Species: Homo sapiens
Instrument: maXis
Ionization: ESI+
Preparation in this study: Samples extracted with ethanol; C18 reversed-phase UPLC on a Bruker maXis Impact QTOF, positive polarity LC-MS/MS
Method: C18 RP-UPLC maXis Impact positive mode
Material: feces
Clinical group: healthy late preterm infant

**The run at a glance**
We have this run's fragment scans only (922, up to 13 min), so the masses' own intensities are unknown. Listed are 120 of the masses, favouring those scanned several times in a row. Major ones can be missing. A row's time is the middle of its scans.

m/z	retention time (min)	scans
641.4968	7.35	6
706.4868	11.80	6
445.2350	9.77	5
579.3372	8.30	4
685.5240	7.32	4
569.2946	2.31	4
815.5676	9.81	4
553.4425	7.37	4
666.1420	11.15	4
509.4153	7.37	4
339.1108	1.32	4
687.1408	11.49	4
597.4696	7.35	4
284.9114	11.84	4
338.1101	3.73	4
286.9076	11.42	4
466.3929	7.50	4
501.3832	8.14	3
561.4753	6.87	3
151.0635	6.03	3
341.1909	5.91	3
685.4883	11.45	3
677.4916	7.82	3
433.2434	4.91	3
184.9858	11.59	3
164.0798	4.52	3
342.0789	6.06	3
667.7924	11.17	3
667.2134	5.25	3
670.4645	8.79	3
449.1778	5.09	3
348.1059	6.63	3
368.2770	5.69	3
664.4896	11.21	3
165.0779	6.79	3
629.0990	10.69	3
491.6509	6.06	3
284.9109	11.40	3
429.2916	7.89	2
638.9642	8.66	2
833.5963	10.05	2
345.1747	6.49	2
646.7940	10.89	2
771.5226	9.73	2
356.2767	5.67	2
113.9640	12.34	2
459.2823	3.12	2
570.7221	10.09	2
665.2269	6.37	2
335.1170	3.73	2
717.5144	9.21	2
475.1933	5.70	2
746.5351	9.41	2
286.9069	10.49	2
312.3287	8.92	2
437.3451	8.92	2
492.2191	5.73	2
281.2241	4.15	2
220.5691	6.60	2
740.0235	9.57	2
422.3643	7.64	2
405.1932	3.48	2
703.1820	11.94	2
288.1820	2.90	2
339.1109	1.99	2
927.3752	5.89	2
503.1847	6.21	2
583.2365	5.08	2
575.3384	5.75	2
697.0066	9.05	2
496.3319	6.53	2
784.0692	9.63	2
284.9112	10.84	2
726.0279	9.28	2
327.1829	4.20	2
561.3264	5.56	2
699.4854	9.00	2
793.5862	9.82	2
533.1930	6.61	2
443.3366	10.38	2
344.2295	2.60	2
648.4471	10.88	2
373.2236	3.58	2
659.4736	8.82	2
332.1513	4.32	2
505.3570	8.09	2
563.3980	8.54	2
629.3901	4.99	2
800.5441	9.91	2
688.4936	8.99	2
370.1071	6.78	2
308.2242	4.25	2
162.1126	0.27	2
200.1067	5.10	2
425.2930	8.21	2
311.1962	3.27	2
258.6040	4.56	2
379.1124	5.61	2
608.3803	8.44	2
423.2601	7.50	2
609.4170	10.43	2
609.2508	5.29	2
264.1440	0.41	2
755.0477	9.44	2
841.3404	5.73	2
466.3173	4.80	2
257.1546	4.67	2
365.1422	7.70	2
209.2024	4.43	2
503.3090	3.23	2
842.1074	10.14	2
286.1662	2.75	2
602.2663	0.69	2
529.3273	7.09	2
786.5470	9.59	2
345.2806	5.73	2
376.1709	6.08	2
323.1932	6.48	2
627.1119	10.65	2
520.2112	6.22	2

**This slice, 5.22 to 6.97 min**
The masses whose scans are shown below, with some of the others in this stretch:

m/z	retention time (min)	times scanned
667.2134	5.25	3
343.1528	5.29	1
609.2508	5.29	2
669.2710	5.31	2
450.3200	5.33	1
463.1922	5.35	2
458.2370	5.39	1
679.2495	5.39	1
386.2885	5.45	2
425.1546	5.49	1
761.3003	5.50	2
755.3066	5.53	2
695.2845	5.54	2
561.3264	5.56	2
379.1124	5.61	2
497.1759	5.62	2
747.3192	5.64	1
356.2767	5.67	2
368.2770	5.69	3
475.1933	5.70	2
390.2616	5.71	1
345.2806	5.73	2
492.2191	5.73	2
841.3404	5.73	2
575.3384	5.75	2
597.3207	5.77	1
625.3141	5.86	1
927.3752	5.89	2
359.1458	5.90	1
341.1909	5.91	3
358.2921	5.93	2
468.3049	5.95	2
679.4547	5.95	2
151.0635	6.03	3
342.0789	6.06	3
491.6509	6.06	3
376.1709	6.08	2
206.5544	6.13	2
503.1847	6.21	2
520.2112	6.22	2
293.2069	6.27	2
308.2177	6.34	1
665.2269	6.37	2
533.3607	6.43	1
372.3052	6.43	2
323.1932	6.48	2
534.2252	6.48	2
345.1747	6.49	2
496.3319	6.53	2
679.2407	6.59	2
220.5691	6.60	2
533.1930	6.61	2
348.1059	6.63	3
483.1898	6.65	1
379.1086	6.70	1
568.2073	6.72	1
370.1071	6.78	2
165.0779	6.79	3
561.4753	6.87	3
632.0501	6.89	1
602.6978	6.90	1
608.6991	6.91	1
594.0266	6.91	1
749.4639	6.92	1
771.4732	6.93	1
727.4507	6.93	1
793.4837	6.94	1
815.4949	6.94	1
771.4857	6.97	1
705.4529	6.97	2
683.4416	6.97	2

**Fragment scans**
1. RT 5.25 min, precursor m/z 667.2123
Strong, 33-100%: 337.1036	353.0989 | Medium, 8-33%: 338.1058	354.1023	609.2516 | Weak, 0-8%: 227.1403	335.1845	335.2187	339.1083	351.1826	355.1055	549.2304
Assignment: Candidate ion formulas, none certain: C28H35N4O15+ 0.09.

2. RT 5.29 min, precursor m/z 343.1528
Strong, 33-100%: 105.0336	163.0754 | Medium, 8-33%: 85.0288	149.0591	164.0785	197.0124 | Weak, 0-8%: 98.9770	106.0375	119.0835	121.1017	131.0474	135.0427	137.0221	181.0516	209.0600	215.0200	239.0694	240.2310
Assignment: Tentatively Di(propylene glycol) dibenzoate, CC(COCC(C)OC(=O)c1ccccc1)OC(=O)c1ccccc1 (C20H22O5, [M+H]+). Likely class: Benzene and substituted derivatives.
Peak formulas, by exact mass: 239.0694 C15H11O3+; 209.0600 C14H9O2+; 163.0754 C10H11O2+; 149.0591 C9H9O2+; 137.0221 C7H5O3+; 105.0336 C7H5O+; 85.0288 C4H5O2+
Possible structures for C20H22O5 [M+H]+ (probability): Di(propylene glycol) dibenzoate, CC(COCC(C)OC(=O)c1ccccc1)OC(=O)c1ccccc1: 0.57; 2-(2-benzoyloxypropoxy)propyl benzoate, CC(COC(=O)c1ccccc1)OCC(C)OC(=O)c1ccccc1: 0.11; 3-(3-benzoyloxypropoxy)propyl benzoate, O=C(OCCCOCCCOC(=O)c1ccccc1)c1ccccc1: 0.10; 2-(1-benzoyloxypropan-2-yloxy)propyl benzoate, CC(COC(=O)c1ccccc1)OC(C)COC(=O)c1ccccc1: 0.09; none of these: 0.13

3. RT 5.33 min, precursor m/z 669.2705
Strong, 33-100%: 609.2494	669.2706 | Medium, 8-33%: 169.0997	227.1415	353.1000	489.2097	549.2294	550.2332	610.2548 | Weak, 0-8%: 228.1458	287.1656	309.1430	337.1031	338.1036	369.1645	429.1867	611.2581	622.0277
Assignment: Ion formula probably C30H46NaO15+. This scan alone may not settle the call.
Peak formulas, by exact mass: 669.2706 C30H46NaO15+ precursor; 609.2494 C28H42NaO13+; 489.2097 C24H34NaO9+; 429.1867 C22H30NaO7+; 369.1645 C20H26NaO5+

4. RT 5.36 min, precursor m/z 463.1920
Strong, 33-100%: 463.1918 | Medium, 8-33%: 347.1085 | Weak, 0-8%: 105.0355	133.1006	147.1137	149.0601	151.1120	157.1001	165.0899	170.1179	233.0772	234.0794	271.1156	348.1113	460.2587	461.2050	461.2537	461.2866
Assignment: Likely formula C22H32O9 ([M+Na]+, ion C22H32NaO9+).
Peak formulas, by exact mass: 463.1918 C22H32NaO9+ precursor; 347.1085 C16H20NaO7+; 233.0772 C11H14NaO4+; 149.0601 C9H9O2+

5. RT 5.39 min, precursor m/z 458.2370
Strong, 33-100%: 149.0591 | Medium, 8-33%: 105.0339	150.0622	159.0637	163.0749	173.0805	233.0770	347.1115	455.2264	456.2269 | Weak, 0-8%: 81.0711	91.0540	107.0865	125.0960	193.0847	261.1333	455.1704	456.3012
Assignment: Comes out with scan 4, and the two masses fit one molecule, C22H32O9, as [M+Na]+ there and [M+NH4]+ here. That would make the ion C22H36NO9+.
Peak formulas, by exact mass: 261.1333 C12H21O6+; 193.0847 C11H13O3+; 173.0805 C8H13O4+; 163.0749 C10H11O2+; 149.0591 C9H9O2+; 125.0960 C8H13O+; 107.0865 C8H11+; 105.0339 C7H5O+; 91.0540 C7H7+; 81.0711 C6H9+

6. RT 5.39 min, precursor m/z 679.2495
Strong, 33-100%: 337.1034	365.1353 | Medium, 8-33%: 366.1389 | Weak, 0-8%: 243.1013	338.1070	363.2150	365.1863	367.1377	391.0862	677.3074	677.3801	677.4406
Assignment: Candidate ion formulas, none certain: C29H43O18+ 0.17.

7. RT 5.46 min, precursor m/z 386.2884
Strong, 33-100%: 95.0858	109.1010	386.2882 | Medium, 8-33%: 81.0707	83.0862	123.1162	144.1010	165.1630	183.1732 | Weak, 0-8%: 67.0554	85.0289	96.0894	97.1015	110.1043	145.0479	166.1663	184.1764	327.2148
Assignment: Likely formula C21H39NO5 ([M+H]+, ion C21H40NO5+).
Peak formulas, by exact mass: 386.2882 C21H40NO5+ precursor; 327.2148 C18H31O5+; 183.1732 C12H23O+; 165.1630 C12H21+; 144.1010 C7H14NO2+; 123.1162 C9H15+; 109.1010 C8H13+; 97.1015 C7H13+; 95.0858 C7H11+; 85.0289 C4H5O2+; 83.0862 C6H11+; 81.0707 C6H9+; 67.0554 C5H7+

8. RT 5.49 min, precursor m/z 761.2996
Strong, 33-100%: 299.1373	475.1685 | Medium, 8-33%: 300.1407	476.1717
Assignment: [M+H]+ of C39H44N4O12; a weak lead is Bilirubin glucuronide, C=CC1=C(C)C(=Cc2[nH]c(Cc3[nH]c(C=C4NC(=O)C(C)=C4C=C)c(C)c3CCC(=O)O)c(CCC(=O)OC3OC(C(=O)O)C(O)C(O)C3O)c2C)NC1=O or something close to it. Likely class: Tetrapyrroles and derivatives.
Possible structures for C39H44N4O12 [M+H]+ (probability): Bilirubin glucuronide, C=CC1=C(C)C(=Cc2[nH]c(Cc3[nH]c(C=C4NC(=O)C(C)=C4C=C)c(C)c3CCC(=O)O)c(CCC(=O)OC3OC(C(=O)O)C(O)C(O)C3O)c2C)NC1=O: 0.23; mono(glucosyluronic acid)bilirubin, C=CC1=C(C)C(=Cc2[nH]c(Cc3[nH]c(C=C4NC(=O)C(C)=C4C=C)c(C)c3CCC(=O)OC3OC(C(=O)O)C(O)C(O)C3O)c(CCC(=O)O)c2C)NC1=O: 0.21; C=CC1=C(C)C(=Cc2[nH]c(Cc3[nH]c(C=C4NC(=O)C(C)=C4C=C)c(C)c3CCC(=O)O)c(CCC(=O)OC3C(O)C(O)OC(C(=O)O)C3O)c2C)NC1=O: 0.03; C=CC1=C(C)C(=Cc2[nH]c(Cc3[nH]c(C=C4NC(=O)C(C)=C4C=C)c(C)c3CCC(=O)O)c(CCC(=O)OC3C(O)OC(C(=O)O)C(O)C3O)c2C)NC1=O: 0.03; none of these: 0.50

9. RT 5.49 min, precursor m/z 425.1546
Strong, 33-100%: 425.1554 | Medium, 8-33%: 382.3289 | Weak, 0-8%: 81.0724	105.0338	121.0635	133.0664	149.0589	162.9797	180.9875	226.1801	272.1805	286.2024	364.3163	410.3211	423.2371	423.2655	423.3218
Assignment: Ion formula probably C22H26NaO7+. Another ion of the same compound would help confirm this.

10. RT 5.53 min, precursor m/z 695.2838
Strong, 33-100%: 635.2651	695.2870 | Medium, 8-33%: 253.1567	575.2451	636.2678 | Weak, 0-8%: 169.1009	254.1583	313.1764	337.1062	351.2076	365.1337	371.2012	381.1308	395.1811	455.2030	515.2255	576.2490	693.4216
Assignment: Ion formula probably C32H48NaO15+.
Peak formulas, by exact mass: 695.2870 C32H48NaO15+ precursor; 635.2651 C30H44NaO13+; 515.2255 C26H36NaO9+; 455.2030 C24H32NaO7+; 395.1811 C22H28NaO5+; 313.1764 C18H26NaO3+; 253.1567 C16H22NaO+

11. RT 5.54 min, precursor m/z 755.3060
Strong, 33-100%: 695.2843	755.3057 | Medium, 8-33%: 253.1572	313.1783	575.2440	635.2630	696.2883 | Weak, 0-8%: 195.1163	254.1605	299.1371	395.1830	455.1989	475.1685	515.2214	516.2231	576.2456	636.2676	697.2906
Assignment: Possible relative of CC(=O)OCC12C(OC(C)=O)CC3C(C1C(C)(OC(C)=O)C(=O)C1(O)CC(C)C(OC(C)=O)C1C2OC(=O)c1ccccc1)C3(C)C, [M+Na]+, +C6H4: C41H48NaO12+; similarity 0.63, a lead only. Precursor loses C2H4O2 to 695.2843, C6H12O6 to 575.2440.

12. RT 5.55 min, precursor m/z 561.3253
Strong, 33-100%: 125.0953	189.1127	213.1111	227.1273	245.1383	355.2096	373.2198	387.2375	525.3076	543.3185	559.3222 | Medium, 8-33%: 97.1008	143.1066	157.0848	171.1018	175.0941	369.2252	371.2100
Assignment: Ion formula probably C28H49O11+.
Peak formulas, by exact mass: 543.3185 C28H47O10+; 525.3076 C28H45O9+; 387.2375 C20H35O7+; 373.2198 C19H33O7+; 371.2100 C19H31O7+; 369.2252 C20H33O6+; 355.2096 C19H31O6+; 245.1383 C12H21O5+; 227.1273 C12H19O4+; 213.1111 C11H17O4+; 189.1127 C9H17O4+; 171.1018 C9H15O3+; 157.0848 C8H13O3+; 143.1066 C8H15O2+; 125.0953 C8H13O+; 97.1008 C7H13+

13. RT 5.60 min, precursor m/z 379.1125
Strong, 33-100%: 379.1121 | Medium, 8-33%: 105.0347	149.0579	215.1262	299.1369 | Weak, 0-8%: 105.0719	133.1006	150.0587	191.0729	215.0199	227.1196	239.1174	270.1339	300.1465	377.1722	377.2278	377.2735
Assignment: Ion formula probably C20H20NaO6+. This scan alone may not settle the call.

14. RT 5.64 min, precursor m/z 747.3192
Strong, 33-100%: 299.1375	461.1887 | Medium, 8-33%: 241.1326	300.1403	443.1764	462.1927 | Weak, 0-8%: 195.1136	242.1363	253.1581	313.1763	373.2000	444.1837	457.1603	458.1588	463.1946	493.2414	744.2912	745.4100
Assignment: [M+H]+ of C39H46N4O11; a weak lead is C=CC1=C(C)C(=Cc2[nH]c(Cc3[nH]c(C=C4NC(=O)C(C)=C4C=C)c(C)c3CCC(=O)OCC3OC(O)C(O)C(O)C3O)c(CCC(=O)O)c2C)NC1=O or something close to it.
Possible structures for C39H46N4O11 [M+H]+ (probability): C=CC1=C(C)C(=Cc2[nH]c(Cc3[nH]c(C=C4NC(=O)C(C)=C4C=C)c(C)c3CCC(=O)OCC3OC(O)C(O)C(O)C3O)c(CCC(=O)O)c2C)NC1=O: 0.08; C=CC1=C(C)C(=Cc2[nH]c(Cc3[nH]c(C=C4NC(=O)C(C)=C4C=C)c(C)c3CCC(=O)O)c(CCC(=O)OC3OC(CO)C(O)C(O)C3O)c2C)NC1=O: 0.08; C=CC1=C(C)C(=Cc2[nH]c(Cc3[nH]c(C=C4NC(=O)C(C)=C4C=C)c(C)c3CCC(=O)O)c(CCC(=O)OC3C(O)OC(CO)C(O)C3O)c2C)NC1=O (in silico): 0.03; none of these: 0.81

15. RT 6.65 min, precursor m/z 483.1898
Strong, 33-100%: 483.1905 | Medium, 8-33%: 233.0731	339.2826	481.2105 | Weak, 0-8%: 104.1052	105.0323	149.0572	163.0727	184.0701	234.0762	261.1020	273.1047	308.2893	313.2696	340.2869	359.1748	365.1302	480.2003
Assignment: No confident match or formula.

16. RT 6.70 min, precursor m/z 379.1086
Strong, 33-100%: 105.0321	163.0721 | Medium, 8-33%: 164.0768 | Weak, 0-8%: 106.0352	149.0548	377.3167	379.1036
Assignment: Candidate ion formulas, none certain: C20H19F3O2P+ 0.09.

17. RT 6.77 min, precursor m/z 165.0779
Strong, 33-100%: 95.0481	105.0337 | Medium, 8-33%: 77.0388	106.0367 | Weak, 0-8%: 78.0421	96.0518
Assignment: Candidate ion formulas, none certain: C7H9N4O+ 0.81.

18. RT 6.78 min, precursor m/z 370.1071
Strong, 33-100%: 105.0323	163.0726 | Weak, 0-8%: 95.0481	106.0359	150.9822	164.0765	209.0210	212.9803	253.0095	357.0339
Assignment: Candidate ion formulas, none certain: C15H20N3O6S+ 0.26.

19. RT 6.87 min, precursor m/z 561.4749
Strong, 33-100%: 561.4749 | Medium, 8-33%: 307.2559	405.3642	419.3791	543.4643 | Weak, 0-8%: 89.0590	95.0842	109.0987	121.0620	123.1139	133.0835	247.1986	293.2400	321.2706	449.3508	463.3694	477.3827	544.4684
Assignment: Precursor loses H2O to 543.4643. Fragments with one fitting formula: 89.0590 C4H9O2+. Possible markers: 89.0590 (polyethylene glycol unit).

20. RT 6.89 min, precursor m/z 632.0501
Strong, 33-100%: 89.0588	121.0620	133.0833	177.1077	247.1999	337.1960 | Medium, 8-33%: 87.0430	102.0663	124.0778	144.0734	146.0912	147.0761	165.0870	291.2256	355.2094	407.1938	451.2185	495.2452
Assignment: Fragments with one fitting formula: 146.0912 C5H12N3O2+, 124.0778 C7H10NO+, 89.0588 C4H9O2+, 87.0430 C4H7O2+. Possible markers: 89.0588 (polyethylene glycol unit).

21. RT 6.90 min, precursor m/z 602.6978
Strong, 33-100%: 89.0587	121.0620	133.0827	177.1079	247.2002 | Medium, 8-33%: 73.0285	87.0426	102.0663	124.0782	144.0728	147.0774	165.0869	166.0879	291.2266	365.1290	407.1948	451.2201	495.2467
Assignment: Fragments with one fitting formula: 89.0587 C4H9O2+, 87.0426 C4H7O2+, 73.0285 C3H5O2+. Possible markers: 89.0587 (polyethylene glycol unit).

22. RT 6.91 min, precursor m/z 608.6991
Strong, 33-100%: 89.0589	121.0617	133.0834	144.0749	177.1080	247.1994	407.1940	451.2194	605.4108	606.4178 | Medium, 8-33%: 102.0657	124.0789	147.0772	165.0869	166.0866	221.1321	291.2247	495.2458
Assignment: Fragments with one fitting formula: 89.0589 C4H9O2+. Possible markers: 89.0589 (polyethylene glycol unit).

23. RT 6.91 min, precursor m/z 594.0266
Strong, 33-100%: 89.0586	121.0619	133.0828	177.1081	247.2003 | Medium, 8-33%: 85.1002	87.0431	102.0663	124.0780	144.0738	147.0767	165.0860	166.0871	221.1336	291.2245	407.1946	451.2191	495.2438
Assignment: Fragments with one fitting formula: 124.0780 C7H10NO+, 89.0586 C4H9O2+, 87.0431 C4H7O2+, 85.1002 C6H13+. Possible markers: 89.0586 (polyethylene glycol unit).

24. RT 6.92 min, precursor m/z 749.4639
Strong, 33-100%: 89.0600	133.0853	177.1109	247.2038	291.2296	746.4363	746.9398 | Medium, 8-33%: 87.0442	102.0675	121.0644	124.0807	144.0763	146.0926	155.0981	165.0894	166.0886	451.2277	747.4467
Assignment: Fragments with one fitting formula: 89.0600 C4H9O2+, 87.0442 C4H7O2+. Possible markers: 89.0600 (polyethylene glycol unit).

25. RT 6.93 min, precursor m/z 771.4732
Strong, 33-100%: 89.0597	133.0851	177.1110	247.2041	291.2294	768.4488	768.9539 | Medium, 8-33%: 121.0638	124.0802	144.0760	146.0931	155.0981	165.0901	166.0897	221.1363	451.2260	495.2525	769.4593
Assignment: Fragments with one fitting formula: 89.0597 C4H9O2+. Possible markers: 89.0597 (polyethylene glycol unit).

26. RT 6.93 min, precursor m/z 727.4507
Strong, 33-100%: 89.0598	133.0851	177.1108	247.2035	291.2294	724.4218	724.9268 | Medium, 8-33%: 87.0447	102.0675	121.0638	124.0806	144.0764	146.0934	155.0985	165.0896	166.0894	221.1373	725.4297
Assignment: Fragments with one fitting formula: 89.0598 C4H9O2+, 87.0447 C4H7O2+. Possible markers: 89.0598 (polyethylene glycol unit).

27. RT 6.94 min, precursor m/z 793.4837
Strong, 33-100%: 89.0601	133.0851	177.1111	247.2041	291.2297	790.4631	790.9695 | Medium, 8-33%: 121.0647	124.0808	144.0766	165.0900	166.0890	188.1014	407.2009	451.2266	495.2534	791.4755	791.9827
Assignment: Fragments with one fitting formula: 89.0601 C4H9O2+. Possible markers: 89.0601 (polyethylene glycol unit).

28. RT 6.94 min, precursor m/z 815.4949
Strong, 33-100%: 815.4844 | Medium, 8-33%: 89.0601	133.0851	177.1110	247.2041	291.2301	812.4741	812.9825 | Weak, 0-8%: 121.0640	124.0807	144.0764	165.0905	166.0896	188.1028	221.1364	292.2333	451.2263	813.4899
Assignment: Fragments with one fitting formula: 89.0601 C4H9O2+. Possible markers: 89.0601 (polyethylene glycol unit).

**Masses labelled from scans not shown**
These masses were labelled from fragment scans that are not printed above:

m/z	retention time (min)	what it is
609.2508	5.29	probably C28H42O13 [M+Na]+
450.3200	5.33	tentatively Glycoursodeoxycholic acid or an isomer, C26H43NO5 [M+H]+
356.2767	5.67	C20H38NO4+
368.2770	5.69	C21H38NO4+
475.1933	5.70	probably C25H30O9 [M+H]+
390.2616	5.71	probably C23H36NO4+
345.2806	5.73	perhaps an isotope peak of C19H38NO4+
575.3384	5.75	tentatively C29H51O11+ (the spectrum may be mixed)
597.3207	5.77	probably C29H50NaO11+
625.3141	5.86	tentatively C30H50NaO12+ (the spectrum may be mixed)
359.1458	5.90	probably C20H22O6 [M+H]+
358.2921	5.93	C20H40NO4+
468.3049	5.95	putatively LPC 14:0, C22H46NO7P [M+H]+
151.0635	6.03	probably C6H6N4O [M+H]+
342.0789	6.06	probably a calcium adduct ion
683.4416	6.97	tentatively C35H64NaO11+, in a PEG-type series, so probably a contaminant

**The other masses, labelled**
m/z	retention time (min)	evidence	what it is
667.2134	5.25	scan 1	unknown
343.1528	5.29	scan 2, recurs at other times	tentatively Di(propylene glycol) dibenzoate, C20H22O5 [M+H]+, usually a lab contaminant (perhaps background, or a peak's tail)
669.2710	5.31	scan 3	tentatively C30H46NaO15+
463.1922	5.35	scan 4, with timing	probably [M+Na]+ of the molecule that gives 458.2370 (C22H32O9)
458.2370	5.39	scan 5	probably C22H32O9 [M+NH4]+
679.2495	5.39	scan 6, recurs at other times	unknown (perhaps background, or a peak's tail)
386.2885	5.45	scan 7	probably C21H39NO5 [M+H]+
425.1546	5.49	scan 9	tentatively C22H26NaO7+
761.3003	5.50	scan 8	tentatively Bilirubin glucuronide or an isomer, C39H44N4O12 [M+H]+
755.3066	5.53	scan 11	unknown
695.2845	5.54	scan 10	tentatively C32H48NaO15+
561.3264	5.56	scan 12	tentatively C28H49O11+
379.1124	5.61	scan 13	tentatively C20H20NaO6+
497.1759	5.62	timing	probably [M+Na]+ of the molecule that gives 475.1933 (C25H30O9)
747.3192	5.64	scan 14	tentatively C=CC1=C(C)C(=Cc2[nH]c(Cc3[nH]c(C=C4NC(=O)C(C)=C4C=C)c(C)c3CCC(=O)OCC3OC(O)C(O)C(O)C3O)c(CCC(=O)O)c2C)NC1=O or an isomer, C39H46N4O11 [M+H]+
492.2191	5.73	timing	probably [M+NH4]+ of the molecule that gives 475.1933 (C25H30O9)
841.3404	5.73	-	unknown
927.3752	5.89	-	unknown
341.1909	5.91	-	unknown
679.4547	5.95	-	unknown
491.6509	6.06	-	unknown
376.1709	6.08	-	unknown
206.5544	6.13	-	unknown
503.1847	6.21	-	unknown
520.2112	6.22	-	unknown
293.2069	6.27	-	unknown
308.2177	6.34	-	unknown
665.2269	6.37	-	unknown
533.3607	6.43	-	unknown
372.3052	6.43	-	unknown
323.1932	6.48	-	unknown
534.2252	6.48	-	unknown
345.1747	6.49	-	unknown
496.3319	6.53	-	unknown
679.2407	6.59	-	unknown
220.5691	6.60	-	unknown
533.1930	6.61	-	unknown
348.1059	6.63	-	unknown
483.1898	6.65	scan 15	unknown
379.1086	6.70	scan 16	unknown
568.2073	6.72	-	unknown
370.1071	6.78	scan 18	unknown
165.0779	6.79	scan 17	unknown
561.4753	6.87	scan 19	unknown
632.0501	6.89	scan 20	unknown
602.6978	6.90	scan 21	unknown
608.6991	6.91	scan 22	unknown
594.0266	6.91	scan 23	unknown
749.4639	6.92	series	probably a PEG-type polymer or detergent, in a series with steps of C2H4O
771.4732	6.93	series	probably a PEG-type polymer or detergent, in a series with steps of C2H4O
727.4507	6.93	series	probably a PEG-type polymer or detergent, in a series with steps of C2H4O
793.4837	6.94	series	probably a PEG-type polymer or detergent, in a series with steps of C2H4O
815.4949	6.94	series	probably a PEG-type polymer or detergent, in a series with steps of C2H4O
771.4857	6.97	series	probably a PEG-type polymer or detergent, in a series with steps of C2H4O
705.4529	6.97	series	probably a PEG-type polymer or detergent, in a series with steps of C2H4O

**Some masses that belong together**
- At 5.39 min, 2 masses probably come from one molecule, C22H32O9: 458.2370 [M+NH4]+ and 463.1922 [M+Na]+.
- At 5.70 min, 3 masses probably come from one molecule, C25H30O9: 475.1933 [M+H]+, 497.1759 [M+Na]+ and 492.2191 [M+NH4]+.